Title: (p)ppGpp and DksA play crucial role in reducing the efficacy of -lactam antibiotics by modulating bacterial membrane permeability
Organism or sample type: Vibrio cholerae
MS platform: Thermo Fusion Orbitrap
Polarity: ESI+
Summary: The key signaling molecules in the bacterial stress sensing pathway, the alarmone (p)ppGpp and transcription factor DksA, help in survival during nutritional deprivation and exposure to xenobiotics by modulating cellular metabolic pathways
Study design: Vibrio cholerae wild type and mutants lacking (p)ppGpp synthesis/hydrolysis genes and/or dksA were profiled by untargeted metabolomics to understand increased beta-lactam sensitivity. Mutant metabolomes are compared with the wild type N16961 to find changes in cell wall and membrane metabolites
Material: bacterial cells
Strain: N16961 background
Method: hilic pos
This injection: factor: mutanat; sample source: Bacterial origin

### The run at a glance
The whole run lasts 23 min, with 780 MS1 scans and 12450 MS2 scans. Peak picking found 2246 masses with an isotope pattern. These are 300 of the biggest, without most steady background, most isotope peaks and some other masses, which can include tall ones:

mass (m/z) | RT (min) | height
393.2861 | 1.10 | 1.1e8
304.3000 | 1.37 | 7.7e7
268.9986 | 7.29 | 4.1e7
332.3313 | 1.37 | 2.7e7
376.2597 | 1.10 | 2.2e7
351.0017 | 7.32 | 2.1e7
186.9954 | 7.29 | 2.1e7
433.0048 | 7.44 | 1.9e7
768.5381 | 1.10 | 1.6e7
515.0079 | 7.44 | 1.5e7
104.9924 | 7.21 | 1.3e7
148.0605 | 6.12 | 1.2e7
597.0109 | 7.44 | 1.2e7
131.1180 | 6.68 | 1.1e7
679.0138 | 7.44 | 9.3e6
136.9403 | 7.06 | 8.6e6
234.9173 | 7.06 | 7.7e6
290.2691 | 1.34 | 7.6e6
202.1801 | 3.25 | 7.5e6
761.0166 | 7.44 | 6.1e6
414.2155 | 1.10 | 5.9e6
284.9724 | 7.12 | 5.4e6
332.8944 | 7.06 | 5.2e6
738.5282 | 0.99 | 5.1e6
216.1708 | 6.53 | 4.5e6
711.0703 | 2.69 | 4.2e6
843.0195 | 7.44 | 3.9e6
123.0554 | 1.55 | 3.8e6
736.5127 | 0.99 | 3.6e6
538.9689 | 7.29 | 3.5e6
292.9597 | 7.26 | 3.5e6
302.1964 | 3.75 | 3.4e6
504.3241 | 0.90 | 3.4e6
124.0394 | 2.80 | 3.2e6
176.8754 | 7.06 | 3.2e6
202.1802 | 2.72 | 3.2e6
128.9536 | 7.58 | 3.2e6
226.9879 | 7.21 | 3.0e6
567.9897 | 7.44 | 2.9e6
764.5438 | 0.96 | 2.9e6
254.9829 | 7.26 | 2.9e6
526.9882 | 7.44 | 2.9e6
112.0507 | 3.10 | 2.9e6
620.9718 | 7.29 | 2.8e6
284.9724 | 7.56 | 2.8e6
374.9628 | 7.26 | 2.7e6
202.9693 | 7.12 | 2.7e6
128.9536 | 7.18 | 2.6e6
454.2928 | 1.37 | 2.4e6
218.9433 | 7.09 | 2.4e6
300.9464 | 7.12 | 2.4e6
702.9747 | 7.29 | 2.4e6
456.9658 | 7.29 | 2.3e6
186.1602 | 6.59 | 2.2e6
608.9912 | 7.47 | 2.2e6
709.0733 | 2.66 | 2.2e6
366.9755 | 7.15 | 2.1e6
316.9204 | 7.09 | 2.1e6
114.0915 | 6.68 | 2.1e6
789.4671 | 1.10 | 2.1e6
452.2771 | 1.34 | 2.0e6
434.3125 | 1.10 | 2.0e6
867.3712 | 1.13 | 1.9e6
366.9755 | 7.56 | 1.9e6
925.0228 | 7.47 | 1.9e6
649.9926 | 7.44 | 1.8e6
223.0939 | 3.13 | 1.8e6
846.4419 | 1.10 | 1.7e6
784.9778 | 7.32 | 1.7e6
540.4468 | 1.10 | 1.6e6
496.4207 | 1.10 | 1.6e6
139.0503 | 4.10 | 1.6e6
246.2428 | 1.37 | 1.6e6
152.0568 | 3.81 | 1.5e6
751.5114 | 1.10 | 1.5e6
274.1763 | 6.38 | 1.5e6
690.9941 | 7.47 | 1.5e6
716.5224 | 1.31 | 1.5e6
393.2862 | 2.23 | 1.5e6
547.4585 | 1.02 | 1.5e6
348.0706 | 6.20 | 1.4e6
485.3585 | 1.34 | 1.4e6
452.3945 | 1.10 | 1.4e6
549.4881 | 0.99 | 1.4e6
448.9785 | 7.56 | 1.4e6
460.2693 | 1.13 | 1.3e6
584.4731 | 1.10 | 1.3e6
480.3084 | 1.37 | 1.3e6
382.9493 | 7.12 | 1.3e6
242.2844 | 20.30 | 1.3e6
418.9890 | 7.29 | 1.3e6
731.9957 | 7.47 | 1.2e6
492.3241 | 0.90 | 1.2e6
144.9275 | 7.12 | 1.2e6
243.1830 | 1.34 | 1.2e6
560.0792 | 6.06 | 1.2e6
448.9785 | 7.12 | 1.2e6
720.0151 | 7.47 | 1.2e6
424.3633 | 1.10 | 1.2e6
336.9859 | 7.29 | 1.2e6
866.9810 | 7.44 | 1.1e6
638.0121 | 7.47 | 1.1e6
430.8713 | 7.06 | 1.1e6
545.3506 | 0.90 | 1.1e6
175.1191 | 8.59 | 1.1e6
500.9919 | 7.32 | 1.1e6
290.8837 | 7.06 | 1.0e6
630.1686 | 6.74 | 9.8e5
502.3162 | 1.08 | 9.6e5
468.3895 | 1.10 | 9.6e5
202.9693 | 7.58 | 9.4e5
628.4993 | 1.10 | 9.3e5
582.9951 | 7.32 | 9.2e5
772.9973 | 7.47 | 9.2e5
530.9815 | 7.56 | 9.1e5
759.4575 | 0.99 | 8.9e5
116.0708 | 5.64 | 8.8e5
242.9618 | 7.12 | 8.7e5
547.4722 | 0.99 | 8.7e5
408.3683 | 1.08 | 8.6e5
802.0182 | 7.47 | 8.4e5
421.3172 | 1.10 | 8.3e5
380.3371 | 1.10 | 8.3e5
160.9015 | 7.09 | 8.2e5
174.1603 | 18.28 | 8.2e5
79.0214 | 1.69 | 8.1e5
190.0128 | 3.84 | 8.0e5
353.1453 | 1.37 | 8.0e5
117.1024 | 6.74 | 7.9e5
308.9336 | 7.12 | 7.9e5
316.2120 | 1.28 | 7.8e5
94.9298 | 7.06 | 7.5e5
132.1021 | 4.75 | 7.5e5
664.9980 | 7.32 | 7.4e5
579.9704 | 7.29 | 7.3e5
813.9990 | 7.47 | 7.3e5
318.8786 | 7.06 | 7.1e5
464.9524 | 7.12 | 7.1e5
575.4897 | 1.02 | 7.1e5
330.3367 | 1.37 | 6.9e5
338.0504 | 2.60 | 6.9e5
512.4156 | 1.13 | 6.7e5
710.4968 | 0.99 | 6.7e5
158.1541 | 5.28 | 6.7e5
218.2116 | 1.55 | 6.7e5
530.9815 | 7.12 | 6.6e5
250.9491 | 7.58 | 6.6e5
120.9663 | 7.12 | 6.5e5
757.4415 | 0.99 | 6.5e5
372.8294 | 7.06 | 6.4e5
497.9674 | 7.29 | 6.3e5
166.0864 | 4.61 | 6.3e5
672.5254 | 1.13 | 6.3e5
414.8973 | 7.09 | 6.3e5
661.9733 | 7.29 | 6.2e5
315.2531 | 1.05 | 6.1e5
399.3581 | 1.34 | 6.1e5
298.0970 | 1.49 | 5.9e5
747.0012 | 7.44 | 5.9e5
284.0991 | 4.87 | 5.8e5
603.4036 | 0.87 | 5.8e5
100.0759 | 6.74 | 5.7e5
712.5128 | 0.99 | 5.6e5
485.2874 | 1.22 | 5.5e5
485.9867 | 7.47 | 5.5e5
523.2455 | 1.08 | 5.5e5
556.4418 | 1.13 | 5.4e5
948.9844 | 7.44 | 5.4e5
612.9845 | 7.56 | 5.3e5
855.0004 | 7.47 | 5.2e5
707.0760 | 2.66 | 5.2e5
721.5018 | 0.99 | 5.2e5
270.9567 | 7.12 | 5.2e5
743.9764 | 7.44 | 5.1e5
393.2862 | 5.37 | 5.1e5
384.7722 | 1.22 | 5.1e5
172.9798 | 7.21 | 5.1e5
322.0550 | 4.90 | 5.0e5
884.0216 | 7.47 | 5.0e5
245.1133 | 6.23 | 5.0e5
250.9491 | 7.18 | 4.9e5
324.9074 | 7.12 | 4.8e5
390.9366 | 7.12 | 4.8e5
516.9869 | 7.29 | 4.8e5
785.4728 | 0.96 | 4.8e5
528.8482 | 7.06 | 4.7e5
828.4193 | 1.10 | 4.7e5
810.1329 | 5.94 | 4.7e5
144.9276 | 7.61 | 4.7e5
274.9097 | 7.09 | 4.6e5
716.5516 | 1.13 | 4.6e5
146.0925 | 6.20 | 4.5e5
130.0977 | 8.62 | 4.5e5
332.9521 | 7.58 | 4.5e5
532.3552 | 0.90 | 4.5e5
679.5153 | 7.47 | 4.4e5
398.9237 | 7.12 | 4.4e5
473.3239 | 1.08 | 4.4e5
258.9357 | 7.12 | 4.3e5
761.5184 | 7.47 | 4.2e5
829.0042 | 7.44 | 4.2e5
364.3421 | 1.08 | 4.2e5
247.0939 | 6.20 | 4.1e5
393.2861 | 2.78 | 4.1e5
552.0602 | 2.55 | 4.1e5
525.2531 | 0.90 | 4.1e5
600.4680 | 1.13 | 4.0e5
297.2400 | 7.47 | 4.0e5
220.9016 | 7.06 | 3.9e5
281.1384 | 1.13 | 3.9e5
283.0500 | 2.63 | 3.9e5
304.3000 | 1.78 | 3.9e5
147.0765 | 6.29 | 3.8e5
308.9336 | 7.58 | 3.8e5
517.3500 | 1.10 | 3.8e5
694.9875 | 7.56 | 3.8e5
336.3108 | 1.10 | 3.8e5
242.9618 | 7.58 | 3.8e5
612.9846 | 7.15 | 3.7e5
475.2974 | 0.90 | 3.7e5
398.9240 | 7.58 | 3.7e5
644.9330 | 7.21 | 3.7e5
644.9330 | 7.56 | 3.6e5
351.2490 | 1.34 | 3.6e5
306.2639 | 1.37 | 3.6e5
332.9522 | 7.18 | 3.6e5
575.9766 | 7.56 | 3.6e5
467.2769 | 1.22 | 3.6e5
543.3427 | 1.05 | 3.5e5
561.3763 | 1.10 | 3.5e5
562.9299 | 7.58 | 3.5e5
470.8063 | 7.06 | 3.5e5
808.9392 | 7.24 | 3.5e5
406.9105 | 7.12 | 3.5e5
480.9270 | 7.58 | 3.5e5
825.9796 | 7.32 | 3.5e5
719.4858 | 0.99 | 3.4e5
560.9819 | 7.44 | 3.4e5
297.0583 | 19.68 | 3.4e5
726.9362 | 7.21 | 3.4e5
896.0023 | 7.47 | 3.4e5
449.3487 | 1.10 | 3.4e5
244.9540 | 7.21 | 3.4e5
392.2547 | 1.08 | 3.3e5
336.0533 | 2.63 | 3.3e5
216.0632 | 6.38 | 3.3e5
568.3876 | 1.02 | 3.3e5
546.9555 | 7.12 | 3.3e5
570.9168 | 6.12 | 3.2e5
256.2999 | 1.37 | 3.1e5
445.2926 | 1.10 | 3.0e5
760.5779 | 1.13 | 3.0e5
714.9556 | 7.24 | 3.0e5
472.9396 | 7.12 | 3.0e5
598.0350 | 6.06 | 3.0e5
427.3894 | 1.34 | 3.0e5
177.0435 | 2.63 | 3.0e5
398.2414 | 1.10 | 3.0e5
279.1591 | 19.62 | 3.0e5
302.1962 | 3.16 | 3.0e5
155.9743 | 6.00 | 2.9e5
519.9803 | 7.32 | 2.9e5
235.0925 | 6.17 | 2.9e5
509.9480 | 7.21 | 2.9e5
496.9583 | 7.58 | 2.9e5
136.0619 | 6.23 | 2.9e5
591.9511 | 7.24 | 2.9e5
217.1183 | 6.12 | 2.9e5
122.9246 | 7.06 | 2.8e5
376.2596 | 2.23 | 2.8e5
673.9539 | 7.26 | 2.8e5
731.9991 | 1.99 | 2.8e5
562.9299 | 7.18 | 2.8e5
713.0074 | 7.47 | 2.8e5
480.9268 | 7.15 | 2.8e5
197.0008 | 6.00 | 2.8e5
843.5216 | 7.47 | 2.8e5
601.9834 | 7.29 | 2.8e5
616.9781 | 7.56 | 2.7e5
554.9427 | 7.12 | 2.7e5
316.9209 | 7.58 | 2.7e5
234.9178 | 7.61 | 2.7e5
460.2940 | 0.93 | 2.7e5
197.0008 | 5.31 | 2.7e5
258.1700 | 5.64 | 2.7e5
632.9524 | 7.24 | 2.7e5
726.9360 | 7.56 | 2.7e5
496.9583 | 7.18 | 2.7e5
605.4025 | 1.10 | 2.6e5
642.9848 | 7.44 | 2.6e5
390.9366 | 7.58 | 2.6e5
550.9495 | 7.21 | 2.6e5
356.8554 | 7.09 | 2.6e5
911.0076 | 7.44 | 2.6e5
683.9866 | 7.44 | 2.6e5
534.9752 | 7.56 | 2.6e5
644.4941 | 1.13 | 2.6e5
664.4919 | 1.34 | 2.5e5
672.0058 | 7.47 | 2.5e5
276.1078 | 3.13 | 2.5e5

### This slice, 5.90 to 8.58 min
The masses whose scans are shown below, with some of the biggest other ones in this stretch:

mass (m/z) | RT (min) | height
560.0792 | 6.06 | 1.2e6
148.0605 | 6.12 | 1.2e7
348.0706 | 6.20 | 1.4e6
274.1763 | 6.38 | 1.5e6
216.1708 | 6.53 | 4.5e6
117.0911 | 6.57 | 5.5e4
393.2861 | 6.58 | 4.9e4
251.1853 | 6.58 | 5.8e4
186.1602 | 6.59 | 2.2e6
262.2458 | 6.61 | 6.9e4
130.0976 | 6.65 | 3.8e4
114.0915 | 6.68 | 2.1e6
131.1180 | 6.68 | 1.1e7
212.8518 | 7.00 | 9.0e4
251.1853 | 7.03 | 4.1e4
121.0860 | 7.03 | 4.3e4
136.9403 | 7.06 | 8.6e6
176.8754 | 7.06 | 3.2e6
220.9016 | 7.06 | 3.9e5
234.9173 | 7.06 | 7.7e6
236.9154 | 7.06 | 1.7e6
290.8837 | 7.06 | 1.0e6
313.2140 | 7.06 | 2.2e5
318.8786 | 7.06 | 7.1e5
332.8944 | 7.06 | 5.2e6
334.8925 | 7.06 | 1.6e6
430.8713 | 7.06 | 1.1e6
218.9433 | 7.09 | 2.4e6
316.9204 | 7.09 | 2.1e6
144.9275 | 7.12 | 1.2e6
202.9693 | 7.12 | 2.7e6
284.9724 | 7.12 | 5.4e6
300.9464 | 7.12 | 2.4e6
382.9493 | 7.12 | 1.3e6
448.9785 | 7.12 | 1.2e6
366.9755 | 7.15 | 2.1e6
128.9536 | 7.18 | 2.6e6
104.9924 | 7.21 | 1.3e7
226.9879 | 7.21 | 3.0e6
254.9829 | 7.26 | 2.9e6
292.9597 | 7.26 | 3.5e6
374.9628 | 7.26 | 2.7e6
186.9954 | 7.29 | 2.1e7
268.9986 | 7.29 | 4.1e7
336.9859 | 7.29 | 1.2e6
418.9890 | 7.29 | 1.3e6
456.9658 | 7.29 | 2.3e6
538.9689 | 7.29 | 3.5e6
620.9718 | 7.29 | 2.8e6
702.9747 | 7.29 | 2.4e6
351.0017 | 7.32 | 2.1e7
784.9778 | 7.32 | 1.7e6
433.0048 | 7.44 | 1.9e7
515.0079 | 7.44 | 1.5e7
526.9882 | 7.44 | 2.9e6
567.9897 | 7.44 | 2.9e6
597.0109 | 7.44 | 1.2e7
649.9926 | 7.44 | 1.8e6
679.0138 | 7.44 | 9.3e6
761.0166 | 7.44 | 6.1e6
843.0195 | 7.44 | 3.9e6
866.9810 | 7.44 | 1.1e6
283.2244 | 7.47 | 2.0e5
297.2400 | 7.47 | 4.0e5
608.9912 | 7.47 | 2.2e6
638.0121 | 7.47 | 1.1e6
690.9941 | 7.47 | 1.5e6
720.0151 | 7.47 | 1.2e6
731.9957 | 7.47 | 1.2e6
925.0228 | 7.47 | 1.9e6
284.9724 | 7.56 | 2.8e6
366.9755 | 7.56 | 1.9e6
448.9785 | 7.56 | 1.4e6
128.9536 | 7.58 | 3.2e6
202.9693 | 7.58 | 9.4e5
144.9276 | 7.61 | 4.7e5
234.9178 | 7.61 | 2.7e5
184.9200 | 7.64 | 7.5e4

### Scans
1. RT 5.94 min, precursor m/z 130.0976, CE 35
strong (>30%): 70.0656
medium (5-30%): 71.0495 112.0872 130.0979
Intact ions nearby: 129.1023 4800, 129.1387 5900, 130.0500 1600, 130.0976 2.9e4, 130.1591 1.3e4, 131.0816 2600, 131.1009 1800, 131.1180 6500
Ion C5H12N3O+, likely [M+H]+ of C5H11N3O; structure open.
Ranked candidates for C5H11N3O [M+H]+:
  4-guanidinobutanal, N=C(N)NCCCC=O, p=0.30
  2-hydroxypyrrolidine-1-carboximidamide, N=C(N)N1CCCC1O, p=0.15
  other, p=0.55

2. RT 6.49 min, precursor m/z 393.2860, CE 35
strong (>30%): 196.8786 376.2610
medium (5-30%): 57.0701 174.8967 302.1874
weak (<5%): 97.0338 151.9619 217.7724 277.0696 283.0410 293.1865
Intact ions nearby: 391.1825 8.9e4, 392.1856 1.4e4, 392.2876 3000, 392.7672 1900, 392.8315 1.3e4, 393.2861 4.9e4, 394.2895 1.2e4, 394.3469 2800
Losses from the precursor: NH3 to 376.2610. Ion formula probably C21H37N4O3+. This scan alone may not settle the call.

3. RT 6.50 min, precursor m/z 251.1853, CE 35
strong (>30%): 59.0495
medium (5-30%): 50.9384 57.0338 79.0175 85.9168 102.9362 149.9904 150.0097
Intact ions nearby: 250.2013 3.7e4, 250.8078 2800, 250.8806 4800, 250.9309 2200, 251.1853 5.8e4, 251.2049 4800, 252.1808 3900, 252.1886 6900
Tentatively Tetrapropylene glycol, CC(O)COC(C)COC(C)COC(C)CO (C12H26O5, [M+H]+). Class: Organooxygen compounds.
Ranked candidates for C12H26O5 [M+H]+:
  Tetrapropylene glycol, CC(O)COC(C)COC(C)COC(C)CO, p=0.50
  CC(O)COC(C)COCC(C)OCC(C)O, p=0.06
  1-[2-[2-(2-hydroxypropoxy)propoxy]propoxy]propan-2-ol, CC(O)COCC(C)OCC(C)OCC(C)O, p=0.05
  CC(O)COCC(C)OC(C)COCC(C)O, p=0.05
  3-[3-[3-(3-hydroxypropoxy)propoxy]propoxy]propan-1-ol, OCCCOCCCOCCCOCCCO, p=0.05
  other, p=0.29

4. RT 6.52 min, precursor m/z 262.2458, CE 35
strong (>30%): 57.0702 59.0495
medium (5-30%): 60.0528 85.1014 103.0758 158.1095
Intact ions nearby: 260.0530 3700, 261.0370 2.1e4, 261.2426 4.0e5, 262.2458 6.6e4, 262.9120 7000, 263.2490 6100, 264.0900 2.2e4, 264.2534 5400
[M+H]+ of C15H32O3; a weak lead is 1-[2-(2-methoxyethoxy)ethoxy]decane, CCCCCCCCCCOCCOCCOC or something close to it. Class: Organooxygen compounds. What was isolated is the M+1 isotope of that ion.

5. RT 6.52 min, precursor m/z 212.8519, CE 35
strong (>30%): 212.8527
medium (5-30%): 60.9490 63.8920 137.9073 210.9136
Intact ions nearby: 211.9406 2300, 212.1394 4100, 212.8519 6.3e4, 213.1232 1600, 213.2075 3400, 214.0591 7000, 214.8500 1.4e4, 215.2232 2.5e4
Reads as inorganic or metal-containing ion.

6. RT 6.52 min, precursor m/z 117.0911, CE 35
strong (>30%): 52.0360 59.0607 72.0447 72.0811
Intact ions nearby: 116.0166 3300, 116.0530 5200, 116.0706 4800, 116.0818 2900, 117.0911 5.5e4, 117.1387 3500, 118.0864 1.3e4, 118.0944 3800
The ion is C6H13O2+. May be an in-source fragment. Some main peaks are unassigned, so the spectrum may be mixed.

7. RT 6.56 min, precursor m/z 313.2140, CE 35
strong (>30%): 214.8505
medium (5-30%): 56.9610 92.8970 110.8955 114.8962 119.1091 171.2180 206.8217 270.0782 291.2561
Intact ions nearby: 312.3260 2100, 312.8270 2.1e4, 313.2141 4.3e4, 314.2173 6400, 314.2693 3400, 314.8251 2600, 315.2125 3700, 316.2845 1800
The ion is C16H34KO3+. This ion alone may not settle the call. Some main peaks are unassigned, so the spectrum may be mixed.

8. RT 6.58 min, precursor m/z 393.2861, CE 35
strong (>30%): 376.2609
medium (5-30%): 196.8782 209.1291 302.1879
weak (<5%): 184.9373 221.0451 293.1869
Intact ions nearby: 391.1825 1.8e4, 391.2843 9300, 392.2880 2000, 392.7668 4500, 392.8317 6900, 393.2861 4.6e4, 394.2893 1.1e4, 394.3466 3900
Losses from the precursor: NH3 to 376.2609. [M+NH4]+ of C21H33N3O3; a weak lead is CC(C)(C)C(=O)Nc1cc(NC(=O)C(C)(C)C)cc(NC(=O)C(C)(C)C)c1 or something close to it. Class: Benzene and substituted derivatives.
Ranked candidates for C21H33N3O3 [M+NH4]+:
  CC(C)(C)C(=O)Nc1cc(NC(=O)C(C)(C)C)cc(NC(=O)C(C)(C)C)c1, p=0.36
  other, p=0.64

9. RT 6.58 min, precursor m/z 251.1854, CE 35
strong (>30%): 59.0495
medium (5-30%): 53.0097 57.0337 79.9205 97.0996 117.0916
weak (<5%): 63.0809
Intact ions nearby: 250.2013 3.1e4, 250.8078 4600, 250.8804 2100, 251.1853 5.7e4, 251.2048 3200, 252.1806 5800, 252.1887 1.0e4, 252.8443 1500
Fragment formulas: 59.0495 C3H7O+, 57.0337 C3H5O+. [M+H]+ of C12H26O5; a weak lead is Tetrapropylene glycol, CC(O)COC(C)COC(C)COC(C)CO or something close to it. Class: Organooxygen compounds.
Ranked candidates for C12H26O5 [M+H]+:
  Tetrapropylene glycol, CC(O)COC(C)COC(C)COC(C)CO, p=0.38
  CC(O)COCC(C)OC(C)COCC(C)O, p=0.07
  1-[2-[2-(2-hydroxypropoxy)propoxy]propoxy]propan-2-ol, CC(O)COCC(C)OCC(C)OCC(C)O, p=0.06
  3-[3-[3-(3-hydroxypropoxy)propoxy]propoxy]propan-1-ol, OCCCOCCCOCCCOCCCO, p=0.04
  other, p=0.45

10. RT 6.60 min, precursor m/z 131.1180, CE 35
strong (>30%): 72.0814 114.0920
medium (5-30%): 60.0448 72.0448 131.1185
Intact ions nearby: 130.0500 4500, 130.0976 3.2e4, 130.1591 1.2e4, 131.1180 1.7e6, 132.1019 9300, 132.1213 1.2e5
Losses from the precursor: NH3 to 114.0920, C3H9N to 72.0448. Peaks explained: 114.0920 C6H12NO+, 72.0814 C4H10N+, 72.0448 C3H6NO+, 60.0448 C2H6NO+. [M+H]+ of C6H14N2O, probably N-acetylputrescine, CC(=O)NCCCCN. Class: Carboximidic acids and derivatives.
Ranked candidates for C6H14N2O [M+H]+:
  N-acetylputrescine, CC(=O)NCCCCN, p=0.83
  other, p=0.17

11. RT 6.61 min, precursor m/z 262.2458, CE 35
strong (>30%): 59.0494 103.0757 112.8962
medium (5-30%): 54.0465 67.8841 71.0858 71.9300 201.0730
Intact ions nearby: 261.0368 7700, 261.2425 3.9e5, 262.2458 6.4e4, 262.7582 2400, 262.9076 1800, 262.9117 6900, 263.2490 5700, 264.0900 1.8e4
[M+H]+ of C15H32O3; a weak lead is 1-[2-(2-methoxyethoxy)ethoxy]decane, CCCCCCCCCCOCCOCCOC or something close to it. Class: Organooxygen compounds. What was isolated is the M+1 isotope of that ion.

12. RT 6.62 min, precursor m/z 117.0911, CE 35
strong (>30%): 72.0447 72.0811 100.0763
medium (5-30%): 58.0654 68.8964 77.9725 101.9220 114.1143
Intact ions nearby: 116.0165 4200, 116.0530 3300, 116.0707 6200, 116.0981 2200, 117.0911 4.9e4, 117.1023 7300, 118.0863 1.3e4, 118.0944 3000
Ion formula probably C6H13O2+. May be an in-source fragment. Some main peaks are unassigned, so the spectrum may be mixed.

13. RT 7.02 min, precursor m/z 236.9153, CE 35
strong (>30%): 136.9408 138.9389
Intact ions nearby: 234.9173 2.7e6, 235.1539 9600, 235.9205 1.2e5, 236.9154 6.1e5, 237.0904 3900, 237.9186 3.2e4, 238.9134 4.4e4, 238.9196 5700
Losses from the precursor: H3PO4 to 138.9389. Ion formula probably C3H4NaO5P2S+. This scan alone may not settle the call.

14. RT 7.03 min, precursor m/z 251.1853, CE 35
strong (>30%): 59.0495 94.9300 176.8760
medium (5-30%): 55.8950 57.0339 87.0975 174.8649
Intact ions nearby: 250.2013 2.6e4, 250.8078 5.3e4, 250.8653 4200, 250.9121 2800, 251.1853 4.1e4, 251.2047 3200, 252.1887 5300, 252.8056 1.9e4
The ion is C12H27O5+. This ion alone may not settle the call. The spectrum may be mixed.

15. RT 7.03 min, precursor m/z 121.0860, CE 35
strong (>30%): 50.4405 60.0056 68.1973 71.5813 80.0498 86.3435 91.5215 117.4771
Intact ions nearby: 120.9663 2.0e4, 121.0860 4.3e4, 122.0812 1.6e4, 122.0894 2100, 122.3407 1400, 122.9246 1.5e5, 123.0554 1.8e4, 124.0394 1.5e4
The ion is C5H13O3+. This scan alone may not settle the call. Some main peaks are unassigned, so the spectrum may be mixed.

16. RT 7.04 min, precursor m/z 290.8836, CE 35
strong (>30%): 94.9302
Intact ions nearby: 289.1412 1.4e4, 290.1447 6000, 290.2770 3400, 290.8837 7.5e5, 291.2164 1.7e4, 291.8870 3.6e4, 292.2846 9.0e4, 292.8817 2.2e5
Reads as inorganic or metal-containing ion. This scan alone may not settle the call.

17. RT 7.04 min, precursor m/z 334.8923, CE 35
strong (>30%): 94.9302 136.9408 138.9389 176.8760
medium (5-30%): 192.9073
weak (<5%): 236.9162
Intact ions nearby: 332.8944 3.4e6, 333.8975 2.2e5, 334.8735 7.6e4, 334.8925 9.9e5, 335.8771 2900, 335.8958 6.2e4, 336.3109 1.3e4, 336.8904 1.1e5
Reads as inorganic or metal-containing ion.

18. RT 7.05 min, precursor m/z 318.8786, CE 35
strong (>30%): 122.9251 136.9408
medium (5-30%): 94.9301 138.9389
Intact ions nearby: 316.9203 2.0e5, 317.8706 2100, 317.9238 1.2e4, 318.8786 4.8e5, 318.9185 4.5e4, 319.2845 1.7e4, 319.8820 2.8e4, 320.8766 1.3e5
Reads as inorganic or metal-containing ion.

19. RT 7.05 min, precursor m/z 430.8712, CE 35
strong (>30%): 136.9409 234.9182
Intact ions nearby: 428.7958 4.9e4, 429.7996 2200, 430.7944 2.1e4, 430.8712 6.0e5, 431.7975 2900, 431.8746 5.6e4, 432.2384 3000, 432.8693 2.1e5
Reads as inorganic or metal-containing ion. This scan alone may not settle the call.

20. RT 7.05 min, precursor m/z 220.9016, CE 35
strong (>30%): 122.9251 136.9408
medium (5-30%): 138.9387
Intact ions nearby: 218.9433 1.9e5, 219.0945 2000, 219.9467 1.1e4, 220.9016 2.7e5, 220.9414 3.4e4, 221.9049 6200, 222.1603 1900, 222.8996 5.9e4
Likely salt cluster ion: CH4O6PK2+.

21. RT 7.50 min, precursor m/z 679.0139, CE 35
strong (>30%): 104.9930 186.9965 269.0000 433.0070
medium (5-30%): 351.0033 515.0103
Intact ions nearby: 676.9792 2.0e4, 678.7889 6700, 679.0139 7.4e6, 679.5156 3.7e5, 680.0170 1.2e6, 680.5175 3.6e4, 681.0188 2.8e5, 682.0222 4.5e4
Tentative formulas, best first: C18H20N2O24P+, score 0.10.

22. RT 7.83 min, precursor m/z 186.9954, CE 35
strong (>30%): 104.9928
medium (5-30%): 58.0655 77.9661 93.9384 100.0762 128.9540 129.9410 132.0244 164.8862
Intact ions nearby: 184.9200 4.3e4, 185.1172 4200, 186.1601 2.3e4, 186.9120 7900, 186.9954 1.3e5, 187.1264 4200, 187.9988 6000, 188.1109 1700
No confident match or formula.

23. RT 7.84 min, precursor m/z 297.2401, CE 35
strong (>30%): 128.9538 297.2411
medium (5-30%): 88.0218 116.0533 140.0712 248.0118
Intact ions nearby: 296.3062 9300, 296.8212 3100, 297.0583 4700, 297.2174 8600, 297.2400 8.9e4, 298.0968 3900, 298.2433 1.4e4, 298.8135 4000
The ion is C16H34NaO3+. This ion alone may not settle the call.

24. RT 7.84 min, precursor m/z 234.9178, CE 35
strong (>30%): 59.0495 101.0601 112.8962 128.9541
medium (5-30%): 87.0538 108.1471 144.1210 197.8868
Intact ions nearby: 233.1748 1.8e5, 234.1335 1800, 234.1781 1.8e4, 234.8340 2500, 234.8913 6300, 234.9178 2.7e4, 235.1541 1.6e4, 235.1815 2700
Reads as inorganic or metal-containing ion. The spectrum may be mixed.

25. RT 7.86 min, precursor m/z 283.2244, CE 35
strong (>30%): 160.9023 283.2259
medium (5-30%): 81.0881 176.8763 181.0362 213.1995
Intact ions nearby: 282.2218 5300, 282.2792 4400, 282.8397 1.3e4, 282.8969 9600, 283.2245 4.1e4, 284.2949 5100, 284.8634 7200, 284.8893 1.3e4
The ion is C15H32NaO3+. This ion alone may not settle the call. Some main peaks are unassigned, so the spectrum may be mixed.

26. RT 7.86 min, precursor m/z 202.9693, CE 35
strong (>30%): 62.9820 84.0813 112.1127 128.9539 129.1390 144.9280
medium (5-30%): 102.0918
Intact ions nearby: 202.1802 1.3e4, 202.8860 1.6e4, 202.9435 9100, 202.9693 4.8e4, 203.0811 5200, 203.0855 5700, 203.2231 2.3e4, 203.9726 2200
Not annotated. The spectrum may be mixed.

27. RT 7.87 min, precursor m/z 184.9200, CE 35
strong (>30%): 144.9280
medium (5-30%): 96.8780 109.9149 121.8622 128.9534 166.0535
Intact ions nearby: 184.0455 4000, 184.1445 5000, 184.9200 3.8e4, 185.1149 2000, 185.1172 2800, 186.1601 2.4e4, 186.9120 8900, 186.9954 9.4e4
Reads as inorganic or metal-containing ion.

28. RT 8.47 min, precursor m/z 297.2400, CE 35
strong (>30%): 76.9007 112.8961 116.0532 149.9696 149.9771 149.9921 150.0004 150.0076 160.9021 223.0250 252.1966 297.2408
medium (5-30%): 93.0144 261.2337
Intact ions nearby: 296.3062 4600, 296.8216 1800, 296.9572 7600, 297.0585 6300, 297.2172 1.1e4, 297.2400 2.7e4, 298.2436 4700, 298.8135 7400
The ion is C16H34NaO3+. This ion alone may not settle the call. Some main peaks are unassigned, so the spectrum may be mixed. The spectrum may be mixed.

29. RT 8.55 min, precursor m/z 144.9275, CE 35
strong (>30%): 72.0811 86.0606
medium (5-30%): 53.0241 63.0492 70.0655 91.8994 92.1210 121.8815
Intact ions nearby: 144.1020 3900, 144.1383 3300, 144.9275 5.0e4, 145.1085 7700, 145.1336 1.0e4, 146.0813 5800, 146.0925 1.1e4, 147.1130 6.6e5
Not annotated.

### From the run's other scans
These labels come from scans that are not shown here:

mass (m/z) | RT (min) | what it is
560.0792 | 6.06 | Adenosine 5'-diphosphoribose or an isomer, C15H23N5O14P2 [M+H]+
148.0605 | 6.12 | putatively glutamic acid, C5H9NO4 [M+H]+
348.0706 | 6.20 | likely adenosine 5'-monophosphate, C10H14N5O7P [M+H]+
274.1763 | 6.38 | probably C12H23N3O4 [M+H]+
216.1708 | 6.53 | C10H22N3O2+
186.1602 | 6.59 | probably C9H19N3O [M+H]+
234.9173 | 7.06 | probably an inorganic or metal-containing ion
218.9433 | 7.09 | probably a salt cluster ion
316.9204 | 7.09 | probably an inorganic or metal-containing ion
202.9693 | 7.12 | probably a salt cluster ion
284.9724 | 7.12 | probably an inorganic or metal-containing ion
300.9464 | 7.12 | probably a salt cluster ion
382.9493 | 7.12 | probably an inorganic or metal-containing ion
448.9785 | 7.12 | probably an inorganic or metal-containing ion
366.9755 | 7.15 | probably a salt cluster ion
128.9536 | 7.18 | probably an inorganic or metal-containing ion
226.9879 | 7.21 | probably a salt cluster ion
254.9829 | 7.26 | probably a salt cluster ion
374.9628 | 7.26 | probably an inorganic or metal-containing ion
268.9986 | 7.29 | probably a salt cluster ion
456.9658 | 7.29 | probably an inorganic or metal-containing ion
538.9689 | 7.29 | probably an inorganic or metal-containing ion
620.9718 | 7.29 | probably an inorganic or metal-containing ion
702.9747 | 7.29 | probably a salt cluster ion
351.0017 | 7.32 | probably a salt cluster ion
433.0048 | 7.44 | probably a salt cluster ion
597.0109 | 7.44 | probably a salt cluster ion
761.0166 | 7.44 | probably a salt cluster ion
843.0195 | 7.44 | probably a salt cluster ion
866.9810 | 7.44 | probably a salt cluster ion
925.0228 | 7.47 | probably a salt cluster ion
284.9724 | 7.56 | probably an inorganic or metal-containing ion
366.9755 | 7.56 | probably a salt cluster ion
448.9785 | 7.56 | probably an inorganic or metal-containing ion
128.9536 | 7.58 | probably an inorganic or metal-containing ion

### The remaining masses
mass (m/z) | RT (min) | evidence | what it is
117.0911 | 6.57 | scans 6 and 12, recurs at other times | probably C6H13O2+ (the spectrum may be mixed) (perhaps background, or a peak's tail)
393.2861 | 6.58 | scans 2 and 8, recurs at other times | tentatively CC(C)(C)C(=O)Nc1cc(NC(=O)C(C)(C)C)cc(NC(=O)C(C)(C)C)c1 or an isomer, C21H33N3O3 [M+NH4]+, usually a lab contaminant (perhaps background, or a peak's tail)
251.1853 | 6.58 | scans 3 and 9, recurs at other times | tentatively Tetrapropylene glycol, C12H26O5 [M+H]+, usually a lab contaminant (perhaps background, or a peak's tail)
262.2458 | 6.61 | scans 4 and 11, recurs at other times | perhaps an isotope peak of C15H33O3+ (perhaps background, or a peak's tail)
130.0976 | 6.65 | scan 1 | probably C5H11N3O [M+H]+
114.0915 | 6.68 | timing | probably [M+H-NH3]+ of the molecule that gives 131.1180 (likely N-acetylputrescine)
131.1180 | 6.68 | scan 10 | likely N-acetylputrescine, C6H14N2O [M+H]+
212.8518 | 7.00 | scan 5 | probably an inorganic or metal-containing ion
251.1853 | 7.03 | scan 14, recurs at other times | probably C12H27O5+ (the spectrum may be mixed) (perhaps background, or a peak's tail)
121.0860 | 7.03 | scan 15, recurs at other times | probably C5H13O3+ (the spectrum may be mixed) (perhaps background, or a peak's tail)
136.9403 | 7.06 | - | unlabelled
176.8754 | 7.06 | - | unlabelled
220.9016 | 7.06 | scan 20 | probably a salt cluster ion
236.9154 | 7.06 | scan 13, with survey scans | probably an isotope peak of 234.9173, and not the ion that its scan alone suggests
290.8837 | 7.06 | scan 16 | probably an inorganic or metal-containing ion
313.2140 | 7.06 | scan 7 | probably C16H34KO3+ (the spectrum may be mixed)
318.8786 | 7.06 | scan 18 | probably an inorganic or metal-containing ion
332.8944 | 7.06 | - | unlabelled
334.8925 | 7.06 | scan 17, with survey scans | probably an isotope peak of 332.8944
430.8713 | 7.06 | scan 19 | probably an inorganic or metal-containing ion
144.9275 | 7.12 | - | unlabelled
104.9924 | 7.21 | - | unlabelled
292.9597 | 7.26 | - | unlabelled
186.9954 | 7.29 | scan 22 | unlabelled
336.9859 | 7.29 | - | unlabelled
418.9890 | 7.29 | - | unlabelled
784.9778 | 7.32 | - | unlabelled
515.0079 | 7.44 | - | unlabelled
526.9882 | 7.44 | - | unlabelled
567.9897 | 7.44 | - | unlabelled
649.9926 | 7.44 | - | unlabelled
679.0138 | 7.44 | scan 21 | unlabelled
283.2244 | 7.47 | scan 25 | probably C15H32NaO3+ (the spectrum may be mixed)
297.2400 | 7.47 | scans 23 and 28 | probably C16H34NaO3+
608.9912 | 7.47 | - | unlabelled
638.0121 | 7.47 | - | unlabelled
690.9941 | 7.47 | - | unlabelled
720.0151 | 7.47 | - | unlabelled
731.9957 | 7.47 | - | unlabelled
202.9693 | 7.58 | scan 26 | unlabelled
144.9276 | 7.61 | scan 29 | unlabelled
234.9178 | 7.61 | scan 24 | probably an inorganic or metal-containing ion
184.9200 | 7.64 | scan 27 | probably an inorganic or metal-containing ion

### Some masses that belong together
- At 6.68 min, 2 masses probably come from one molecule, likely N-acetylputrescine (C6H14N2O): 131.1180 [M+H]+ and 114.0915 [M+H-NH3]+.